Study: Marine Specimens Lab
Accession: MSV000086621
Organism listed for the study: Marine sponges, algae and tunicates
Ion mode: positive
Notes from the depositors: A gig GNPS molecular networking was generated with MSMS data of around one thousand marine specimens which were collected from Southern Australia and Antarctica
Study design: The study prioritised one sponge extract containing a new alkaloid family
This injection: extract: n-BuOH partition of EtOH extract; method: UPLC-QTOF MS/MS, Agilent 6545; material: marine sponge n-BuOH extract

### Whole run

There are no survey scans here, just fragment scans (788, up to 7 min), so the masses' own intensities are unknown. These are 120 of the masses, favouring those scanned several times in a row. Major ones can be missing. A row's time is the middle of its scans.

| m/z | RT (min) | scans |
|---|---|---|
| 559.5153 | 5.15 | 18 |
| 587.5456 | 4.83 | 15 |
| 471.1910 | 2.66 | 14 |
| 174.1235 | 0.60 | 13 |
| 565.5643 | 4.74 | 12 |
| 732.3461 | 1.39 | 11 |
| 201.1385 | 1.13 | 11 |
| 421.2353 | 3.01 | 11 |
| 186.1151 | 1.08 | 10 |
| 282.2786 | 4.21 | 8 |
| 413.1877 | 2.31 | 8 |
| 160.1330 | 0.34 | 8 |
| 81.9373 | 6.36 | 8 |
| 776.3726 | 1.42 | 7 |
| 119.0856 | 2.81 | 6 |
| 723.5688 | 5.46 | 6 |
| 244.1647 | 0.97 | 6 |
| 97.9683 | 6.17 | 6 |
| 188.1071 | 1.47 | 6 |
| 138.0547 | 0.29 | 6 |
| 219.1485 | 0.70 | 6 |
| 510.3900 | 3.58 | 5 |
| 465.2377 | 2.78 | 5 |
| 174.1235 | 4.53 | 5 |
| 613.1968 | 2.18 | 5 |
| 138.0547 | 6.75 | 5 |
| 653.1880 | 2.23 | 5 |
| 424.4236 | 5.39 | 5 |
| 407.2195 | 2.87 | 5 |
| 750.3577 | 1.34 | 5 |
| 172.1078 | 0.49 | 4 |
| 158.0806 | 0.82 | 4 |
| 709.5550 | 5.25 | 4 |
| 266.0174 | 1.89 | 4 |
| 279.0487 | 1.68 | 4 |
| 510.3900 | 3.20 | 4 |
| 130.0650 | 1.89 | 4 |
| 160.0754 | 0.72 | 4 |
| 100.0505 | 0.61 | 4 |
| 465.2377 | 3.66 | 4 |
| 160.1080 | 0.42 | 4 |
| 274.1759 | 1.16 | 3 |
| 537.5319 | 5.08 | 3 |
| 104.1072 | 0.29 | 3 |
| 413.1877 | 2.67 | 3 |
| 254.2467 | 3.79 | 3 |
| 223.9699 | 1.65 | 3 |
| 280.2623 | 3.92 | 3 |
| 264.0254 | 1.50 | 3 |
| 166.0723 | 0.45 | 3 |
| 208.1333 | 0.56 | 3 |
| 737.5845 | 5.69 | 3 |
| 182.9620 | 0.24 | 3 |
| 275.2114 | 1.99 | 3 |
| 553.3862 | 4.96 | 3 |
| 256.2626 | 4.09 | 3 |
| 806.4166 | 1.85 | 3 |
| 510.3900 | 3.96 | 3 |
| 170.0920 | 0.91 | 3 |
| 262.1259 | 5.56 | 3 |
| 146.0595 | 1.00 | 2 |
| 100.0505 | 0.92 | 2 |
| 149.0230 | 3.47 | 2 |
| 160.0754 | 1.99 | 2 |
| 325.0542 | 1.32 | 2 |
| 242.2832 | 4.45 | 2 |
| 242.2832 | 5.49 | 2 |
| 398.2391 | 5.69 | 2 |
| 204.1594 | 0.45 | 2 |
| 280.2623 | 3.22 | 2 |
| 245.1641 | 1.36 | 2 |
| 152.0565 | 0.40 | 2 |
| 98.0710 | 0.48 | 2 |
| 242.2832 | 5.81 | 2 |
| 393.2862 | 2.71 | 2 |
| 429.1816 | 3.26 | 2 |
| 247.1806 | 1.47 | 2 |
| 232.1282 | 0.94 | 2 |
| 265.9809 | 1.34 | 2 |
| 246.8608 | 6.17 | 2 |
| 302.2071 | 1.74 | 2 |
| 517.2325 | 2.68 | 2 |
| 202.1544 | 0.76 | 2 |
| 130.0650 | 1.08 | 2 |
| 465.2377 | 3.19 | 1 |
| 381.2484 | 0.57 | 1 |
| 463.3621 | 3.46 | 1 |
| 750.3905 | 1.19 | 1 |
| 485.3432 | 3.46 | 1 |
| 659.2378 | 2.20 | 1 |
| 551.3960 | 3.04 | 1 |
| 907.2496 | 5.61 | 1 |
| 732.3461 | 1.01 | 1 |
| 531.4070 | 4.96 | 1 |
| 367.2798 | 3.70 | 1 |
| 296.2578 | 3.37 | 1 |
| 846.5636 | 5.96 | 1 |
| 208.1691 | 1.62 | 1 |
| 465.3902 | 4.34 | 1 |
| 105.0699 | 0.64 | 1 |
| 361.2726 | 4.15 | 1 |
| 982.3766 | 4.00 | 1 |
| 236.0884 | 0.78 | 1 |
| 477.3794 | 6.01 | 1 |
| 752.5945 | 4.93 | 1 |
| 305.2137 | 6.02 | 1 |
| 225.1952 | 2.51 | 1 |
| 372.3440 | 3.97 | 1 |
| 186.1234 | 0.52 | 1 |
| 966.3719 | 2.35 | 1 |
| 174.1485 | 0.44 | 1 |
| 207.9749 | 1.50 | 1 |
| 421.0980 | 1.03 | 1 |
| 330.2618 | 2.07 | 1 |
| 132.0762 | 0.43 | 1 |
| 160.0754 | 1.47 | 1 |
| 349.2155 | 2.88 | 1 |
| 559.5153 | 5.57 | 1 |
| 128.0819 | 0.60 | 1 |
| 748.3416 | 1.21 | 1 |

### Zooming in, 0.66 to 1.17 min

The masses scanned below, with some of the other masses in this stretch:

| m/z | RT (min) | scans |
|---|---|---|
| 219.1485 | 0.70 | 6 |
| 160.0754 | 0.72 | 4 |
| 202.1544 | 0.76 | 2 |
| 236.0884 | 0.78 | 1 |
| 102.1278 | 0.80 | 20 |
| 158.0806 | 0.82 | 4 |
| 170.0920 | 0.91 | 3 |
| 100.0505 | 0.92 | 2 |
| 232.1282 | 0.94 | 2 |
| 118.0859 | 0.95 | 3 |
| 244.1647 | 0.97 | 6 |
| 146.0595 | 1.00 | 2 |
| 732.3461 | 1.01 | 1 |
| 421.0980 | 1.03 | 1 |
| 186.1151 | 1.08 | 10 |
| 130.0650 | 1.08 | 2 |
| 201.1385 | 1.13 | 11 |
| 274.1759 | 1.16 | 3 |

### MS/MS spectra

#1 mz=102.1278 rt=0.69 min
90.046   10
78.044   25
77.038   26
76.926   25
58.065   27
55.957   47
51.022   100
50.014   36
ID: The ion is C6H16N+. A better scan would help confirm this.

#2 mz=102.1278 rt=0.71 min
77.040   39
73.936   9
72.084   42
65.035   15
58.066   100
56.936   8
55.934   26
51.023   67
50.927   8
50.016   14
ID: The ion is C6H16N+. A better scan would help confirm this.

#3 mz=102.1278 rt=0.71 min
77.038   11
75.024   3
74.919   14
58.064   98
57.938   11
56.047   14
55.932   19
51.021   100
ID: The ion is C6H16N+. A better scan would help confirm this. Much of the strong signal is not assigned to this ion.

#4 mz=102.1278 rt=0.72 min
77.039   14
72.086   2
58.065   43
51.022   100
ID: Ion C6H16N+, likely [M+H]+ of C6H15N; structure open.

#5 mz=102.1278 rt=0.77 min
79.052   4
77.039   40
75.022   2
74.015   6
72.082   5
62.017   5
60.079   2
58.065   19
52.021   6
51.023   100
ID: Ion C6H16N+, likely [M+H]+ of C6H15N; structure open.

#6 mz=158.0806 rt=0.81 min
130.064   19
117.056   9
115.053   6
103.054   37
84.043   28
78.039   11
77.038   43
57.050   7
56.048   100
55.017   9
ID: Low-mass fragments fit 56.048 C3H6N+, 55.017 C3H3O+. Formula: undetermined. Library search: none.

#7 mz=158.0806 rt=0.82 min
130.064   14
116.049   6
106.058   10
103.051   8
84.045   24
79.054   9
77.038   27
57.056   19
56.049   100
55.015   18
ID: Candidate ion formulas, none certain: C7H12NO3+, score 0.53. The first would be C7H11NO3 as [M+H]+. Under C7H12NO3+: fragment formulas: 84.045 C4H6NO+, 79.054 C6H7+, 77.038 C6H5+, 56.049 C3H6N+. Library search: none.

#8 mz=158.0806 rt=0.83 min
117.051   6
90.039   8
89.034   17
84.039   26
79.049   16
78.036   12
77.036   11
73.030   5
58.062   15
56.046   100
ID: Tentative composition C7H12NO3+.

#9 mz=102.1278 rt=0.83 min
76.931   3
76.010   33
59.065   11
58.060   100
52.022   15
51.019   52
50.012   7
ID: Tentative composition C6H16N+. A better scan would help confirm this. Much of the strong signal is not assigned to this ion.

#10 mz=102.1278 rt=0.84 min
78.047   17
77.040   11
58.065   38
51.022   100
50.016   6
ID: Ion C6H16N+, likely [M+H]+ of C6H15N; structure open.

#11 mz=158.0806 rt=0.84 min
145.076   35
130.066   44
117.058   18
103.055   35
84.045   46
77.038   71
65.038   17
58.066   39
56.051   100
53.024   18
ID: Candidate ion formulas, none certain: C7H12NO3+, score 0.50. The first would be C7H11NO3 as [M+H]+. Under C7H12NO3+: assigned product ions: 84.045 C4H6NO+, 77.038 C6H5+, 65.038 C5H5+, 58.066 C3H8N+, 56.051 C3H6N+. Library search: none.

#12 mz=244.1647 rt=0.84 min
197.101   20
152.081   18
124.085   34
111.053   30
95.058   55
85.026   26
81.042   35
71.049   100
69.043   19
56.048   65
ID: Formula: undetermined. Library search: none.

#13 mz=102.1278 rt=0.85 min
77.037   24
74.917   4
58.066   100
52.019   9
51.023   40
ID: Ion C6H16N+, likely [M+H]+ of C6H15N; structure open. Estimated probability 0.92. Class: Organonitrogen compounds.
Peaks:
- 58.066: C3H8N+ loss of C3H8
Possible structures (probability):
- Triethylamine, CCN(CC)CC as [M+H]+ (0.40)
- trimethyl(propyl)azanium, CCC[N+](C)(C)C as [M]+ (0.22)
- N,N-dimethylbutylamine, CCCCN(C)C as [M+H]+ (0.05)
- diethyl(dimethyl)azanium, CC[N+](C)(C)CC as [M]+ (0.04)
- not listed (0.29)

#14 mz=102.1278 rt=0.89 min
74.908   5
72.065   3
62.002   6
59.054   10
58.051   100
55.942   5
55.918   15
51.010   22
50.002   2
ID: Tentative composition C6H16N+. Much of the strong signal is not assigned to this ion.

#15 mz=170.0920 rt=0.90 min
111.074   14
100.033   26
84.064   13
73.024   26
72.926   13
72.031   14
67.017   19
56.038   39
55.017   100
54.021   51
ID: Ion C7H12N3O2+, likely [M+H]+ of C7H11N3O2; structure open. A better scan would help confirm this. Estimated probability 0.75.
Peaks:
- 55.017: C3H3O+
- 67.017: C4H3O+
Possible structures for C7H11N3O2 [M+H]+ (probability):
- ethyl 2-amino-3-methylimidazole-4-carboxylate, CCOC(=O)c1cnc(N)n1C (0.04)
- aminozooanemonin, Cn1cc(CC(=O)[O-])[n+](C)c1N (0.03)
- C=C1CN=C(NC2(OC)CO2)N1 (0.03)
- not listed (0.90)

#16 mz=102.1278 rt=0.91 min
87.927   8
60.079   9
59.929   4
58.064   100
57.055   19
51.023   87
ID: Ion C6H16N+, likely [M+H]+ of C6H15N; structure open.

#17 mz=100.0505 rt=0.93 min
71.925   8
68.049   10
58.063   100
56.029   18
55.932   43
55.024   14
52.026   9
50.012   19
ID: Tentative composition C3H6N3O+. A better scan would help confirm this. Much of the strong signal is not assigned to this ion.

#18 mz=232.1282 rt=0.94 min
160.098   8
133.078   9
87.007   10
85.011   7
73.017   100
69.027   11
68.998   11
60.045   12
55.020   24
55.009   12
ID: Low-mass fragments fit 87.007 C3H3O3+, 60.045 C2H6NO+. Candidate ion formulas, none certain: C9H18N3O4+, score 0.11. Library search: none.

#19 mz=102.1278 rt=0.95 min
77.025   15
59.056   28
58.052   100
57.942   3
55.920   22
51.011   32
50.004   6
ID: Tentative composition C6H16N+. Much of the strong signal is not assigned to this ion.

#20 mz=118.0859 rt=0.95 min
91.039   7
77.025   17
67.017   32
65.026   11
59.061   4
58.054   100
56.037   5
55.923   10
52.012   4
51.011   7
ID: The ion is C5H12NO2+. A better scan would help confirm this. Much of the strong signal is not assigned to this ion.

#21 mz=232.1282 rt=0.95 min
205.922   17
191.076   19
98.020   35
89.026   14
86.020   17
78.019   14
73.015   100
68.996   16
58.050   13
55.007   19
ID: Formula: undetermined. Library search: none.

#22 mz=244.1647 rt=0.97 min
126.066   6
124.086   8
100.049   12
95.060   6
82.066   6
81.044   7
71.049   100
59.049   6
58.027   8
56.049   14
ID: Low-mass fragments fit 82.066 C5H8N+, 59.049 C3H7O+, 58.027 C2H4NO+, 56.049 C3H6N+. Candidate ion formulas, none certain: C11H22N3O3+, score 0.32. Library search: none.

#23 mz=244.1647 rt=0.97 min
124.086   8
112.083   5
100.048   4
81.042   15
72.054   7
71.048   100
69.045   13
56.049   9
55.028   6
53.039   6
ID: Tentative composition C11H22N3O3+. Estimated probability 0.51.
Peaks:
- 53.039: C4H5+
- 55.028: C2H3N2+
- 56.049: C3H6N+
- 69.045: C3H5N2+
- 71.048: C4H7O+
- 124.086: C6H10N3+

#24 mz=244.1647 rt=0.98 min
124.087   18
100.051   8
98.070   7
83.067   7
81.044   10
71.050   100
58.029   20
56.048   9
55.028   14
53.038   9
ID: Tentative composition C11H22N3O3+. Estimated probability 0.51.
Peaks:
- 53.038: C4H5+
- 55.028: C2H3N2+
- 58.029: C2H4NO+
- 71.050: C4H7O+
- 81.044: C4H5N2+
- 98.070: C4H8N3+
- 100.051: C3H6N3O+
- 124.087: C6H10N3+

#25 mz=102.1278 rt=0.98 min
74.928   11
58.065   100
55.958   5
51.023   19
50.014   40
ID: Ion C6H16N+, likely [M+H]+ of C6H15N; structure open. Estimated probability 0.95. Class: Organonitrogen compounds.
Peaks:
- 58.065: C3H8N+ loss of C3H8
Possible structures for C6H15N [M+H]+ (probability):
- Triethylamine, CCN(CC)CC (0.38)
- 1,3-Dimethylbutylamine, CC(C)CC(C)N (0.09)
- Dipropylamine, CCCNCCC (0.08)
- N,N-dimethylbutylamine, CCCCN(C)C (0.06)
- not listed (0.39)

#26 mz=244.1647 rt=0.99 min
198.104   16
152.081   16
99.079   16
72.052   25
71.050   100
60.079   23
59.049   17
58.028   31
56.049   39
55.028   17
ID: Low-mass fragments fit 59.049 C3H7O+, 58.028 C2H4NO+, 56.049 C3H6N+, 55.028 C2H3N2+. Candidate ion formulas, none certain: C11H22N3O3+, score 0.13. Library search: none.

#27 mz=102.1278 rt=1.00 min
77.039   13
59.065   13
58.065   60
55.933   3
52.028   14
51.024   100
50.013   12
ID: Ion C6H16N+, likely [M+H]+ of C6H15N; structure open.

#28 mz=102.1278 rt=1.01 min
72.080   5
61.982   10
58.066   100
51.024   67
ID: Ion C6H16N+, likely [M+H]+ of C6H15N; structure open. Estimated probability 0.97. Class: Organonitrogen compounds.
Peaks:
- 58.066: C3H8N+ loss of C3H8
- 72.080: C4H10N+ loss of C2H6
Possible structures for C6H15N [M+H]+ (probability):
- Triethylamine, CCN(CC)CC (0.38)
- N,N-dimethylbutylamine, CCCCN(C)C (0.13)
- hexylamine, CCCCCCN (0.08)
- not listed (0.41)

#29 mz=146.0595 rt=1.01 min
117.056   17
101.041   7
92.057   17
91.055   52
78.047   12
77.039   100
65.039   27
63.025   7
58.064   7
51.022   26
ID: The ion is C9H8NO+. Estimated probability 1.00. Class: Quinolines and derivatives.
Peaks:
- 51.022: C4H3+ loss of C5H5NO
- 65.039: C5H5+ loss of C4H3NO
- 77.039: C6H5+ loss of C3H3NO
- 91.055: C7H7+ loss of C2HNO

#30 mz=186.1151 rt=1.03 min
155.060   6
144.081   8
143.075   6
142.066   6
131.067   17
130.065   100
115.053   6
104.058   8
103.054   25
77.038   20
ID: Low-mass fragments fit 144.081 C10H10N+, 142.066 C10H8N+, 130.065 C9H8N+. Possible markers: 130.065 (indole methylene). Formula: undetermined. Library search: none.

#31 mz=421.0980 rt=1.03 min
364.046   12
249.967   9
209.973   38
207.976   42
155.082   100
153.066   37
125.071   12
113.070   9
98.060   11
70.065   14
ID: Tentatively 8,9-Dihydrobarettin, NC(N)=NCCCC1NC(=O)C(Cc2c[nH]c3cc(Br)ccc23)NC1=O or a related isomer (C17H21BrN6O2, [M+H]+). Estimated probability 0.52. Class: Indoles and derivatives.
Peaks:
- 70.065: C4H8N+
- 98.060: C5H8NO+
- 113.070: C5H9N2O+
- 125.071: C6H9N2O+
- 153.066: C7H9N2O2+
- 155.082: C7H11N2O2+
- 207.976: C9H7BrN+
Possible structures for C17H21BrN6O2 [M+H]+ (probability):
- 8,9-Dihydrobarettin, NC(N)=NCCCC1NC(=O)C(Cc2c[nH]c3cc(Br)ccc23)NC1=O (0.43)
- not listed (0.57)

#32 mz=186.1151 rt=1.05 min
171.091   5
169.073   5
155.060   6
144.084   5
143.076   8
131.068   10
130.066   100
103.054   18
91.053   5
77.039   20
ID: Low-mass fragments fit 130.066 C9H8N+. Possible markers: 130.066 (indole methylene). Formula: undetermined. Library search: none.

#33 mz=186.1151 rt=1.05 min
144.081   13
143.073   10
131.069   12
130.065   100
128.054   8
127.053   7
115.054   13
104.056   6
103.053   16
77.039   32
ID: Low-mass fragments fit 144.081 C10H10N+, 130.065 C9H8N+, 115.054 C9H7+. Possible markers: 130.065 (indole methylene). Formula: undetermined. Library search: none.

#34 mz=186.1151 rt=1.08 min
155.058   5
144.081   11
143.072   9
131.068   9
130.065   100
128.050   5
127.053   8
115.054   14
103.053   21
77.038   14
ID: Low-mass fragments fit 144.081 C10H10N+, 130.065 C9H8N+. Possible markers: 130.065 (indole methylene). Formula: undetermined. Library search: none.

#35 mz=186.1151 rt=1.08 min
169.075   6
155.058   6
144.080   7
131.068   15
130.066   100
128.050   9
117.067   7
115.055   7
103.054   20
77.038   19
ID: Low-mass fragments fit 130.066 C9H8N+, 128.050 C9H6N+, 115.055 C9H7+. Possible markers: 130.066 (indole methylene). Formula: undetermined. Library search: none.

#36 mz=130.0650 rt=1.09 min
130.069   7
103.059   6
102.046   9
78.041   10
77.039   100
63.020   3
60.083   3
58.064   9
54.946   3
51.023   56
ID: The ion is C9H8N+. Estimated probability 1.00.
Peaks:
- 51.023: C4H3+ loss of C5H5N
- 77.039: C6H5+ loss of C3H3N

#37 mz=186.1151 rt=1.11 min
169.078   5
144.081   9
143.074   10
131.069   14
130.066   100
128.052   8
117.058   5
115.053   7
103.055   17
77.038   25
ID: Low-mass fragments fit 144.081 C10H10N+, 130.066 C9H8N+. Possible markers: 130.066 (indole methylene). Formula: undetermined. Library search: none.

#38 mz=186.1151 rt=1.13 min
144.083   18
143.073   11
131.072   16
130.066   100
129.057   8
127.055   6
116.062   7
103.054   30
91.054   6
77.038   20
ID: Low-mass fragments fit 130.066 C9H8N+, 127.055 C10H7+. Possible markers: 130.066 (indole methylene). Formula: undetermined. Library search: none.

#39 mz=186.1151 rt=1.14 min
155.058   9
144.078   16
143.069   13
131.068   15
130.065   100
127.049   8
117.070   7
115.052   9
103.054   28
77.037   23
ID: Formula: undetermined. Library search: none.

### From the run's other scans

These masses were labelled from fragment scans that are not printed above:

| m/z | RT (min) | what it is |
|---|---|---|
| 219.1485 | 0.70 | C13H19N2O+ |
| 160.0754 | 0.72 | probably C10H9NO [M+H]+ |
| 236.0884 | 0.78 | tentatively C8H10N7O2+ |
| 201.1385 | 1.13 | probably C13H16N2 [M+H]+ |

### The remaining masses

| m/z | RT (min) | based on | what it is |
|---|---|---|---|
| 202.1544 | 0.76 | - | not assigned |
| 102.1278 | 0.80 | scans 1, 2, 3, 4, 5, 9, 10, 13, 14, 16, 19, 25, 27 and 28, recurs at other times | probably C6H15N [M+H]+ (perhaps background, or a peak's tail) |
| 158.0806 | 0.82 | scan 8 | tentatively C7H12NO3+ |
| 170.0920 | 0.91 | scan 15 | probably C7H11N3O2 [M+H]+ |
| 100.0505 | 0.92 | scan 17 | tentatively C3H6N3O+ (the spectrum may be mixed) |
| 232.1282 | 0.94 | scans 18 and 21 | not assigned |
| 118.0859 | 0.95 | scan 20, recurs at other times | probably C5H12NO2+ (the spectrum may be mixed) (perhaps background, or a peak's tail) |
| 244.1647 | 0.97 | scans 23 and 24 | tentatively C11H22N3O3+ |
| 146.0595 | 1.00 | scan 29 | C9H8NO+ |
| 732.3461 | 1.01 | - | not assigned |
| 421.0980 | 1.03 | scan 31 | tentatively 8,9-Dihydrobarettin or an isomer, C17H21BrN6O2 [M+H]+ |
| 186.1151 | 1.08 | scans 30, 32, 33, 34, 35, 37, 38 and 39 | not assigned |
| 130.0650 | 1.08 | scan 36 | C9H8N+ |
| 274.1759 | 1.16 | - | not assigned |